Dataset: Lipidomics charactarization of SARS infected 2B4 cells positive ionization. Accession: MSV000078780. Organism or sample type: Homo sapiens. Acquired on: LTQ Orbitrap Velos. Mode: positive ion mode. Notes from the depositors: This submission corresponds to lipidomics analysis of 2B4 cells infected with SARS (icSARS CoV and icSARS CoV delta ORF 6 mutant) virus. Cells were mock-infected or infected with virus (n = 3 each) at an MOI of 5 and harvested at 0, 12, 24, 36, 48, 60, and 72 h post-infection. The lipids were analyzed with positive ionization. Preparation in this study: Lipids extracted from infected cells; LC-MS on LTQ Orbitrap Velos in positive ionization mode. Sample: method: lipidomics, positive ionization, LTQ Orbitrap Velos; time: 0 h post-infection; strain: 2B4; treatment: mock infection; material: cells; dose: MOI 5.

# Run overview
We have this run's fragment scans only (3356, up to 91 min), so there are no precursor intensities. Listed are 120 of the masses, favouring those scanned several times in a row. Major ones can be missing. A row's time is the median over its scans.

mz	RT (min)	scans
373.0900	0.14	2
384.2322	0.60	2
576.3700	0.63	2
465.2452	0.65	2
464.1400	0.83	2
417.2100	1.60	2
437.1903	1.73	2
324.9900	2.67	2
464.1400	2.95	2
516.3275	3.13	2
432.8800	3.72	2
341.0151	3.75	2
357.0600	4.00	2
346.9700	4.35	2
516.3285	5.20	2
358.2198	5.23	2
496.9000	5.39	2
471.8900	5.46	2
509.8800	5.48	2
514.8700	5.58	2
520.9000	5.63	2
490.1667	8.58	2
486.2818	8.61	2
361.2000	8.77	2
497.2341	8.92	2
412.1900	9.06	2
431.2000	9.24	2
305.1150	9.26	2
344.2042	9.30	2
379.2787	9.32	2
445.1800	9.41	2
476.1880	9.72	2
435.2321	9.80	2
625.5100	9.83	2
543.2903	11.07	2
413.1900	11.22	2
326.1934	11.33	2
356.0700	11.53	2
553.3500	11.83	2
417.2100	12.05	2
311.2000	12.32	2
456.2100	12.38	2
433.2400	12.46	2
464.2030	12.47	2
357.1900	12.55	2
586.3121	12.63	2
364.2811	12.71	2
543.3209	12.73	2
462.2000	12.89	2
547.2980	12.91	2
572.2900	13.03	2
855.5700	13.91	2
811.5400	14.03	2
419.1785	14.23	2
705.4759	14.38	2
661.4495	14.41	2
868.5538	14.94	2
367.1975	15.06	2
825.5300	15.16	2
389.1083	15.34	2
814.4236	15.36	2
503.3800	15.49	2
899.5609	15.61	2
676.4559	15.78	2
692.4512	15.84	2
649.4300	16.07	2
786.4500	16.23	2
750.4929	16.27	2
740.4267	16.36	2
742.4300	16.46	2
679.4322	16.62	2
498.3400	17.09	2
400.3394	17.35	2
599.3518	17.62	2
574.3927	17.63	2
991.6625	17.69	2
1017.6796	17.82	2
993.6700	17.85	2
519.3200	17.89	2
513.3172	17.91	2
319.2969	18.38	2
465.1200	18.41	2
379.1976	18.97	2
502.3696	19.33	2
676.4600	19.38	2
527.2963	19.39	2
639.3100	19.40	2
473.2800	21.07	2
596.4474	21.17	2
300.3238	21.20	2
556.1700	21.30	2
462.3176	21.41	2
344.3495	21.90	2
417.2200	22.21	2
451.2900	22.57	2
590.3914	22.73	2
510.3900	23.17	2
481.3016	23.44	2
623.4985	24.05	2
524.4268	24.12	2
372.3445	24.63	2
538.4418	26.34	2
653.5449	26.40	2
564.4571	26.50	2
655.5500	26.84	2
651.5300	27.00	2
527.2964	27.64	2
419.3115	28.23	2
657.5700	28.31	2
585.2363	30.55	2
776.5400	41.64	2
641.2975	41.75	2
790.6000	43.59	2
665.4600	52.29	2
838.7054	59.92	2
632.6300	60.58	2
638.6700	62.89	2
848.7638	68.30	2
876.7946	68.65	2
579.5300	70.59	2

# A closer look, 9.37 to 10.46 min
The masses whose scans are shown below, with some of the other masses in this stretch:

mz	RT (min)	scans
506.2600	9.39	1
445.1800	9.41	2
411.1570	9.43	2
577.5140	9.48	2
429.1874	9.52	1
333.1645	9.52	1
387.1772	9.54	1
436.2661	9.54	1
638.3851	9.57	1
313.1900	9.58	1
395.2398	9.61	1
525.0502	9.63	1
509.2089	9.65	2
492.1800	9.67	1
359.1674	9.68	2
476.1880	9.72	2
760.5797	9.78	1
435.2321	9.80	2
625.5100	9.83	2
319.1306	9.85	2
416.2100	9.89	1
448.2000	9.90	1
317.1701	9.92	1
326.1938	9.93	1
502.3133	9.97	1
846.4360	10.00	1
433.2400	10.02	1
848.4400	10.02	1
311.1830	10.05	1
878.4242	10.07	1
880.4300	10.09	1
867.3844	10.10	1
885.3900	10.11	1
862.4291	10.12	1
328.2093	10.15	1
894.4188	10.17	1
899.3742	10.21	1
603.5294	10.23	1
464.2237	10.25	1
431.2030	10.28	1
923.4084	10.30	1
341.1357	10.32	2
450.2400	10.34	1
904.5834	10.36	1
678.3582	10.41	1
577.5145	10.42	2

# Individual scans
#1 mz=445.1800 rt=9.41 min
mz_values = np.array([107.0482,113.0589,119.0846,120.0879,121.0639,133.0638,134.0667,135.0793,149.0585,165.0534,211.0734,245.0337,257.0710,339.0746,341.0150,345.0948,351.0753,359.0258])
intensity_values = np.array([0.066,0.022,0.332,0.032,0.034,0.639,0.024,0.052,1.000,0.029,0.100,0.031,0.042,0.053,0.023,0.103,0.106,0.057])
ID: By mass alone: 135.0793 C9H11O+, 119.0846 C9H11+, 107.0482 C7H7O+.

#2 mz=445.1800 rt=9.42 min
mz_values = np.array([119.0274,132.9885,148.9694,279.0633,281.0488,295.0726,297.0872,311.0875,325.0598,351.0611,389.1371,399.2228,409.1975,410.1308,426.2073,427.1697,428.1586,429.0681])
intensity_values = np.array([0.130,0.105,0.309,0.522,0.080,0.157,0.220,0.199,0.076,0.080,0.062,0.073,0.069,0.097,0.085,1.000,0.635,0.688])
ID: Tentative composition C22H30NaO8+.

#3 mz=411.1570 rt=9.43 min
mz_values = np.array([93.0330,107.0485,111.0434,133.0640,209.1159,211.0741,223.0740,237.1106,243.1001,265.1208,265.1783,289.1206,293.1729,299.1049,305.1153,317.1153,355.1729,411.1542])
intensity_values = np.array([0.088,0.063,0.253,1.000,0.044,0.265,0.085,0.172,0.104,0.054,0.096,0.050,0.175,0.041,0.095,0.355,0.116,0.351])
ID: By mass alone: 111.0434 C6H7O2+, 107.0485 C7H7O+, 93.0330 C6H5O+.

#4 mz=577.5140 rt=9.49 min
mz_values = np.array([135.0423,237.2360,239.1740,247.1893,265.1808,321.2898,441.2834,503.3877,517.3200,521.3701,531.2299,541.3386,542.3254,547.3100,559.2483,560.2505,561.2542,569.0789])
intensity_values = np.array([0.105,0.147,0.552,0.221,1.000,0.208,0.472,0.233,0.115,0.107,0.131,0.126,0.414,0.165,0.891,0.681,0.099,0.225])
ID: The ion is C37H69O4+. This scan alone may not settle the call.

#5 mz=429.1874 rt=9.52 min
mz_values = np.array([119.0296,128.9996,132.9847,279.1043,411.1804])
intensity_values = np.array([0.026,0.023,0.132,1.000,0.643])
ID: The ion is C24H29O7+. This scan alone may not settle the call.

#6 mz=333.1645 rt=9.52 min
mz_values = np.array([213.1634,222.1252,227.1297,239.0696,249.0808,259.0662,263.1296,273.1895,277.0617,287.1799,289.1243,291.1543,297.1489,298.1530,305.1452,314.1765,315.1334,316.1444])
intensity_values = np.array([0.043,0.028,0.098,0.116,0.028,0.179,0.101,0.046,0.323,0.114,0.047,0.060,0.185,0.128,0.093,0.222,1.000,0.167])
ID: Tentative composition C17H26NaO5+. This scan alone may not settle the call. Some main peaks are unassigned, so the spectrum may be mixed.

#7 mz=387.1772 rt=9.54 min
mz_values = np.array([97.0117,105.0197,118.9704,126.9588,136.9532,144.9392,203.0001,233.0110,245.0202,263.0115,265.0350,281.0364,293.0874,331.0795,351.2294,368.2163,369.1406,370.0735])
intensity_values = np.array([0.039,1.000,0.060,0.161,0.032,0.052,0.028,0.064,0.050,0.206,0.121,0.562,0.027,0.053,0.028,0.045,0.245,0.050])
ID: Tentative composition C22H27O6+. This scan alone may not settle the call. Some main peaks are unassigned, so the spectrum may be mixed.

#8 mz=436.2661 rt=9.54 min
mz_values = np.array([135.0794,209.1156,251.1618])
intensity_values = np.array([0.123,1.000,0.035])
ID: Likely CC(C)OCC(O)COc1ccc(C(C)(C)c2ccc(OCC(O)CO)cc2)cc1 (C24H34O6, [M+NH4]+). (p = 0.78).
Possible structures for C24H34O6 [M+NH4]+ (probability): CC(C)OCC(O)COc1ccc(C(C)(C)c2ccc(OCC(O)CO)cc2)cc1, p=0.78 | none of these, p=0.22
Assigned peaks: 209.1156 C12H17O3+ | 135.0794 C9H11O+

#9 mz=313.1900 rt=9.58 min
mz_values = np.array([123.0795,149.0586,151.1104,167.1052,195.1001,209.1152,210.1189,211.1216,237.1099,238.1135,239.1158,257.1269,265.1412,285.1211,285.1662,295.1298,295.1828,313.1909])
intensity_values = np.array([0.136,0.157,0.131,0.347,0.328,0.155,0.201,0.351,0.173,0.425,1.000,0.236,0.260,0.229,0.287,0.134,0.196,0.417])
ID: Neutral losses: C4H8 to 257.1269. By mass alone: 151.1104 C10H15O+, 123.0795 C8H11O+.

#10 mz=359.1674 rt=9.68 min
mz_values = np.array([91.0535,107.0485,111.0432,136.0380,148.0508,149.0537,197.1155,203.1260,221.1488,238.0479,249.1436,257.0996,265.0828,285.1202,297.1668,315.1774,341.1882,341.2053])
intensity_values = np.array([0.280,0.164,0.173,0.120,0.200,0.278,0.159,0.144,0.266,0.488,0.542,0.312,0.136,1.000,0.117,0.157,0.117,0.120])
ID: Neutral losses: CO2 to 315.1774, C6H10O5 to 197.1155. By mass alone: 111.0432 C6H7O2+, 107.0485 C7H7O+, 91.0535 C7H7+.

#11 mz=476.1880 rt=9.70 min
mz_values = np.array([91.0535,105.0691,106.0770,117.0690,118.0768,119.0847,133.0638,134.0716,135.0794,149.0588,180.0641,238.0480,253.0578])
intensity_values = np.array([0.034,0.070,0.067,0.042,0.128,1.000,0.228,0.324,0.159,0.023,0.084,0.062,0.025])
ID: Candidate ion formulas, none certain: C24H30NO9+ 0.89. The first would be C24H26O9 as [M+NH4]+. Under C24H30NO9+: fragment formulas: 238.0480 C14H8NO3+, 180.0641 C9H10NO3+, 135.0794 C9H11O+, 133.0638 C9H9O+, 119.0847 C9H11+, 117.0690 C9H9+, 105.0691 C8H9+.

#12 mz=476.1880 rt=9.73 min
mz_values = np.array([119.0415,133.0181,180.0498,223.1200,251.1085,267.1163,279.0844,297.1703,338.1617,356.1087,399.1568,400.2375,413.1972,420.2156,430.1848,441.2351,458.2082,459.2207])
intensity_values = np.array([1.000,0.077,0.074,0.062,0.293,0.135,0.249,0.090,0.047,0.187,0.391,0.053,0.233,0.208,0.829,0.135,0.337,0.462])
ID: Tentative composition C24H30NO9+. Some main peaks are unassigned, so the spectrum may be mixed.

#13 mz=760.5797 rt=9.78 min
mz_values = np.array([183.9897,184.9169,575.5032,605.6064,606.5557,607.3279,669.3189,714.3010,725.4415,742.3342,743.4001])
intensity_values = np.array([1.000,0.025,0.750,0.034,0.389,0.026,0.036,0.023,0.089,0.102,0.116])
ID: Tentative composition C42H83NO8P+. (p = 0.84).
Assigned peaks: 606.5557 C35H77NO4P+ | 575.5032 C40H65NO+• | 183.9897 C7H5O4P+•

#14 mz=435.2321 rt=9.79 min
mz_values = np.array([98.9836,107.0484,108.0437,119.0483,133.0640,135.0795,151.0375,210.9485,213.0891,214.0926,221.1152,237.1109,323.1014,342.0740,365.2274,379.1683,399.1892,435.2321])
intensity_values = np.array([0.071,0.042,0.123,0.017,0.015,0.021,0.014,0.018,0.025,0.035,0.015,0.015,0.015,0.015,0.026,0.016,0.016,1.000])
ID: By mass alone: 135.0795 C9H11O+, 108.0437 C6H6NO+, 107.0484 C7H7O+.

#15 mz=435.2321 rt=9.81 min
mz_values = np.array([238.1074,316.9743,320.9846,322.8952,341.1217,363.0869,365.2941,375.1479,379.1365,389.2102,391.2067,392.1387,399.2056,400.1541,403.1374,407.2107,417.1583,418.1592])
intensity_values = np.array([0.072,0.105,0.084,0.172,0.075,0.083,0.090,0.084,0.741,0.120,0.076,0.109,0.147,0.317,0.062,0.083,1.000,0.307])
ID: Tentative composition C22H36NaO7+. Another ion of the same compound would help confirm this. Some main peaks are unassigned, so the spectrum may be mixed.

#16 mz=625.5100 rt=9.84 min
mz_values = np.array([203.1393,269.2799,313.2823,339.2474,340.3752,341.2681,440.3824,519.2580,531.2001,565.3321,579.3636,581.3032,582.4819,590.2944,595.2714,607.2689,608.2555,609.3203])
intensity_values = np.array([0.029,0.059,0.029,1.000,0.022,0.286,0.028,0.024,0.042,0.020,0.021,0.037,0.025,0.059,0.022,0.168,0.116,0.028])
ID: Tentative composition C39H70NaO4+. Another ion of the same compound would help confirm this. (p = 0.84).
Assigned peaks: 339.2474 C18H36NaO4+

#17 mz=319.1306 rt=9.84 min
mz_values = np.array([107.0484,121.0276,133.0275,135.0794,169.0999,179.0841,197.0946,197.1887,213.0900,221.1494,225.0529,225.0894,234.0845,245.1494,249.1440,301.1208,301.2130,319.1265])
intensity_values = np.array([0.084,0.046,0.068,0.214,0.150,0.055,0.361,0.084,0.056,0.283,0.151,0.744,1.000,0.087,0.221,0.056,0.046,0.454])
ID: Likely formula C21H18O3 ([M+H]+, ion C21H19O3+). (p = 0.77).
Assigned peaks: 301.1208 C21H17O2+ (H2O lost) | 225.0894 C15H13O2+ (C6H6O lost) | 225.0529 C14H9O3+ (C7H10 lost) | 213.0900 C14H13O2+ | 197.0946 C14H13O+ | 179.0841 C14H11+ | 169.0999 C13H13+ | 135.0794 C9H11O+ | 133.0275 C8H5O2+ | 121.0276 C7H5O2+ | 107.0484 C7H7O+

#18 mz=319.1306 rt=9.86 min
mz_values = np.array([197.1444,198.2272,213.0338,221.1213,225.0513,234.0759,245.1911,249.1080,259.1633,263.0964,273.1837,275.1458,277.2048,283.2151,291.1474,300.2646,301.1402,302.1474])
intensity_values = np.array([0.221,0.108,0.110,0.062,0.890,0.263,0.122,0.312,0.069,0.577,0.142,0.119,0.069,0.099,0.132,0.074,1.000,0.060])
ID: Tentative composition C21H19O3+. This scan alone may not settle the call. Some main peaks are unassigned, so the spectrum may be mixed.

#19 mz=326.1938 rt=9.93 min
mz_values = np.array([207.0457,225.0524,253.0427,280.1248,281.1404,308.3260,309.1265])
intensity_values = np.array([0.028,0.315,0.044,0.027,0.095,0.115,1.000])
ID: The ion is C17H28NO5+. This scan alone may not settle the call. Some main peaks are unassigned, so the spectrum may be mixed.

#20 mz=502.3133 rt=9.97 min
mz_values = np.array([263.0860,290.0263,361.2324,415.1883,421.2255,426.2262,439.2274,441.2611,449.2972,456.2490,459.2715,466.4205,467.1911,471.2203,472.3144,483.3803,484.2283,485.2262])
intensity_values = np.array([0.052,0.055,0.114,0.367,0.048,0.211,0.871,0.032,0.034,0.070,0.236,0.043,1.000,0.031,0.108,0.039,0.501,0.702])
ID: Tentative composition C29H44NO6+. This scan alone may not settle the call. Some main peaks are unassigned, so the spectrum may be mixed.

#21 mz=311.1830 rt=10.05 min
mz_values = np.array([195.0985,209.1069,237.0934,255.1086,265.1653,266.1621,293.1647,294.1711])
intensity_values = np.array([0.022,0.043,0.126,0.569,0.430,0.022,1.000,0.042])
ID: Tentative composition C17H27O5+. This scan alone may not settle the call. Some main peaks are unassigned, so the spectrum may be mixed.

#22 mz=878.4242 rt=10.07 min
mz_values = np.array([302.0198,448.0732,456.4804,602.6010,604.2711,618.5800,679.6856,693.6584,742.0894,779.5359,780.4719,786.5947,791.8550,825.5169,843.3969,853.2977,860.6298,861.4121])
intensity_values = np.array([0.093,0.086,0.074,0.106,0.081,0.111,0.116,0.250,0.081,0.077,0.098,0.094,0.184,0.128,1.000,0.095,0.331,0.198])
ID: Tentative composition C48H64NO14+. Another ion of the same compound would help confirm this.

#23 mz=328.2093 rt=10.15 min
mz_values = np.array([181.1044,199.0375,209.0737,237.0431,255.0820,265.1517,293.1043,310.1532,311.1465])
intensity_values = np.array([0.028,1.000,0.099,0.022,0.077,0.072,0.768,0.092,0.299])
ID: Tentative composition C17H30NO5+. This scan alone may not settle the call. Some main peaks are unassigned, so the spectrum may be mixed.

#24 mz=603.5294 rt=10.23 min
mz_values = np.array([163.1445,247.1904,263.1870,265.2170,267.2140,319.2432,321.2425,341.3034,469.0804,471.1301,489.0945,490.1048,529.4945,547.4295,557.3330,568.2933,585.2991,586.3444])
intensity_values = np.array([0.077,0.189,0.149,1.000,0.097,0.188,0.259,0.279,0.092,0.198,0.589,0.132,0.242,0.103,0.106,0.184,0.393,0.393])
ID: Tentative composition C39H71O4+.

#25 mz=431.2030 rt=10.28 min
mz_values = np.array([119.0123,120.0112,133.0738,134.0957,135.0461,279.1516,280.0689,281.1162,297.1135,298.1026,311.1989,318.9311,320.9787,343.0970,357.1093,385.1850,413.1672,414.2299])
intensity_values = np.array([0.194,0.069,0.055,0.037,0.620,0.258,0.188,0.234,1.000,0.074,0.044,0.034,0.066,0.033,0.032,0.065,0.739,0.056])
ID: The ion is C24H31O7+. This scan alone may not settle the call. Some main peaks are unassigned, so the spectrum may be mixed.

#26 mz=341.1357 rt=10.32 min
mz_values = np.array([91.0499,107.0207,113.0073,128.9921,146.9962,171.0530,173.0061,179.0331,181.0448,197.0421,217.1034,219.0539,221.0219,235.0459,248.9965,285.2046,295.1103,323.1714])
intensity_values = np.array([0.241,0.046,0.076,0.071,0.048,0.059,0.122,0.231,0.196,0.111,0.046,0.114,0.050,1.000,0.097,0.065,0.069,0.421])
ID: The ion is C20H21O5+. This scan alone may not settle the call. Some main peaks are unassigned, so the spectrum may be mixed.

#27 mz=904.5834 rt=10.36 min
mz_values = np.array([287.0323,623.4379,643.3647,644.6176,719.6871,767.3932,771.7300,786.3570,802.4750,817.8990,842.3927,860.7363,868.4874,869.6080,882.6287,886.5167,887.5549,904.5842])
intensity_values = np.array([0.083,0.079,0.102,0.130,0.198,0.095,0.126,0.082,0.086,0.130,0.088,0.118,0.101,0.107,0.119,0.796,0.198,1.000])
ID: Tentative composition C47H87NO13P+. This scan alone may not settle the call. Some main peaks are unassigned, so the spectrum may be mixed.

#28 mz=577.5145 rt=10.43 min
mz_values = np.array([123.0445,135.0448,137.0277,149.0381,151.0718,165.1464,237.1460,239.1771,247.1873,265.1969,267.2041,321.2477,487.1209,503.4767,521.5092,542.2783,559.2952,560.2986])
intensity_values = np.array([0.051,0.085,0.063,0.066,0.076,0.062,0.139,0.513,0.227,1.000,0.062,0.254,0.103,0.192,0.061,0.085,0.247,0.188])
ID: The ion is C37H69O4+. This scan alone may not settle the call.

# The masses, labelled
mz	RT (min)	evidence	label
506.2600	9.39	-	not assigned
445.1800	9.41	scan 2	tentatively C22H30NaO8+
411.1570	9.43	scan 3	not assigned
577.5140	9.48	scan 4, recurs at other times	probably C37H69O4+ (perhaps background, or a peak's tail)
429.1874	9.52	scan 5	probably C24H29O7+
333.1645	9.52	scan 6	tentatively C17H26NaO5+ (the spectrum may be mixed)
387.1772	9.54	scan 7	tentatively C22H27O6+ (the spectrum may be mixed)
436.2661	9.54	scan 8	likely CC(C)OCC(O)COc1ccc(C(C)(C)c2ccc(OCC(O)CO)cc2)cc1, C24H34O6 [M+NH4]+, usually a lab contaminant
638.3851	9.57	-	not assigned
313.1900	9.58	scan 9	not assigned
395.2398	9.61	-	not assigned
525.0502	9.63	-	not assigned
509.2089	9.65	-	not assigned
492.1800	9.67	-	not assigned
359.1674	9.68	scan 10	not assigned
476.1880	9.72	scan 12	tentatively C24H30NO9+ (the spectrum may be mixed)
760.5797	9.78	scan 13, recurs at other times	tentatively C42H83NO8P+ (perhaps background, or a peak's tail)
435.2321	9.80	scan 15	tentatively C22H36NaO7+ (the spectrum may be mixed)
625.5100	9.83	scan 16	tentatively C39H70NaO4+
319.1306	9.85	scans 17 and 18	probably C21H18O3 [M+H]+
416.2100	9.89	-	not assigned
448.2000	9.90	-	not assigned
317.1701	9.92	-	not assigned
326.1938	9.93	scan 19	probably C17H28NO5+ (the spectrum may be mixed)
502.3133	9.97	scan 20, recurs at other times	tentatively C29H44NO6+ (the spectrum may be mixed) (perhaps background, or a peak's tail)
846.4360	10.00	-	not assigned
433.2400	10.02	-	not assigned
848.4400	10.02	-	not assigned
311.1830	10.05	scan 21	tentatively C17H27O5+ (the spectrum may be mixed)
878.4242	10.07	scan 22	tentatively C48H64NO14+
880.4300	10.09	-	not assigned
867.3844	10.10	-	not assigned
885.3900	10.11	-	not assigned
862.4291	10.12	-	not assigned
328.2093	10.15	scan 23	tentatively C17H30NO5+ (the spectrum may be mixed)
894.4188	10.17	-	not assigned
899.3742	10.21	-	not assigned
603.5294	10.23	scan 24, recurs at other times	tentatively C39H71O4+ (perhaps background, or a peak's tail)
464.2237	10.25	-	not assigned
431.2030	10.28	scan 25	probably C24H31O7+ (the spectrum may be mixed)
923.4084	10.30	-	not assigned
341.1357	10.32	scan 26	probably C20H21O5+ (the spectrum may be mixed)
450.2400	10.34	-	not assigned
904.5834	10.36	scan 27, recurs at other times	tentatively C47H87NO13P+ (the spectrum may be mixed) (perhaps background, or a peak's tail)
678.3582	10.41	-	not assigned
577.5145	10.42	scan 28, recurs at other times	probably C37H69O4+ (perhaps background, or a peak's tail)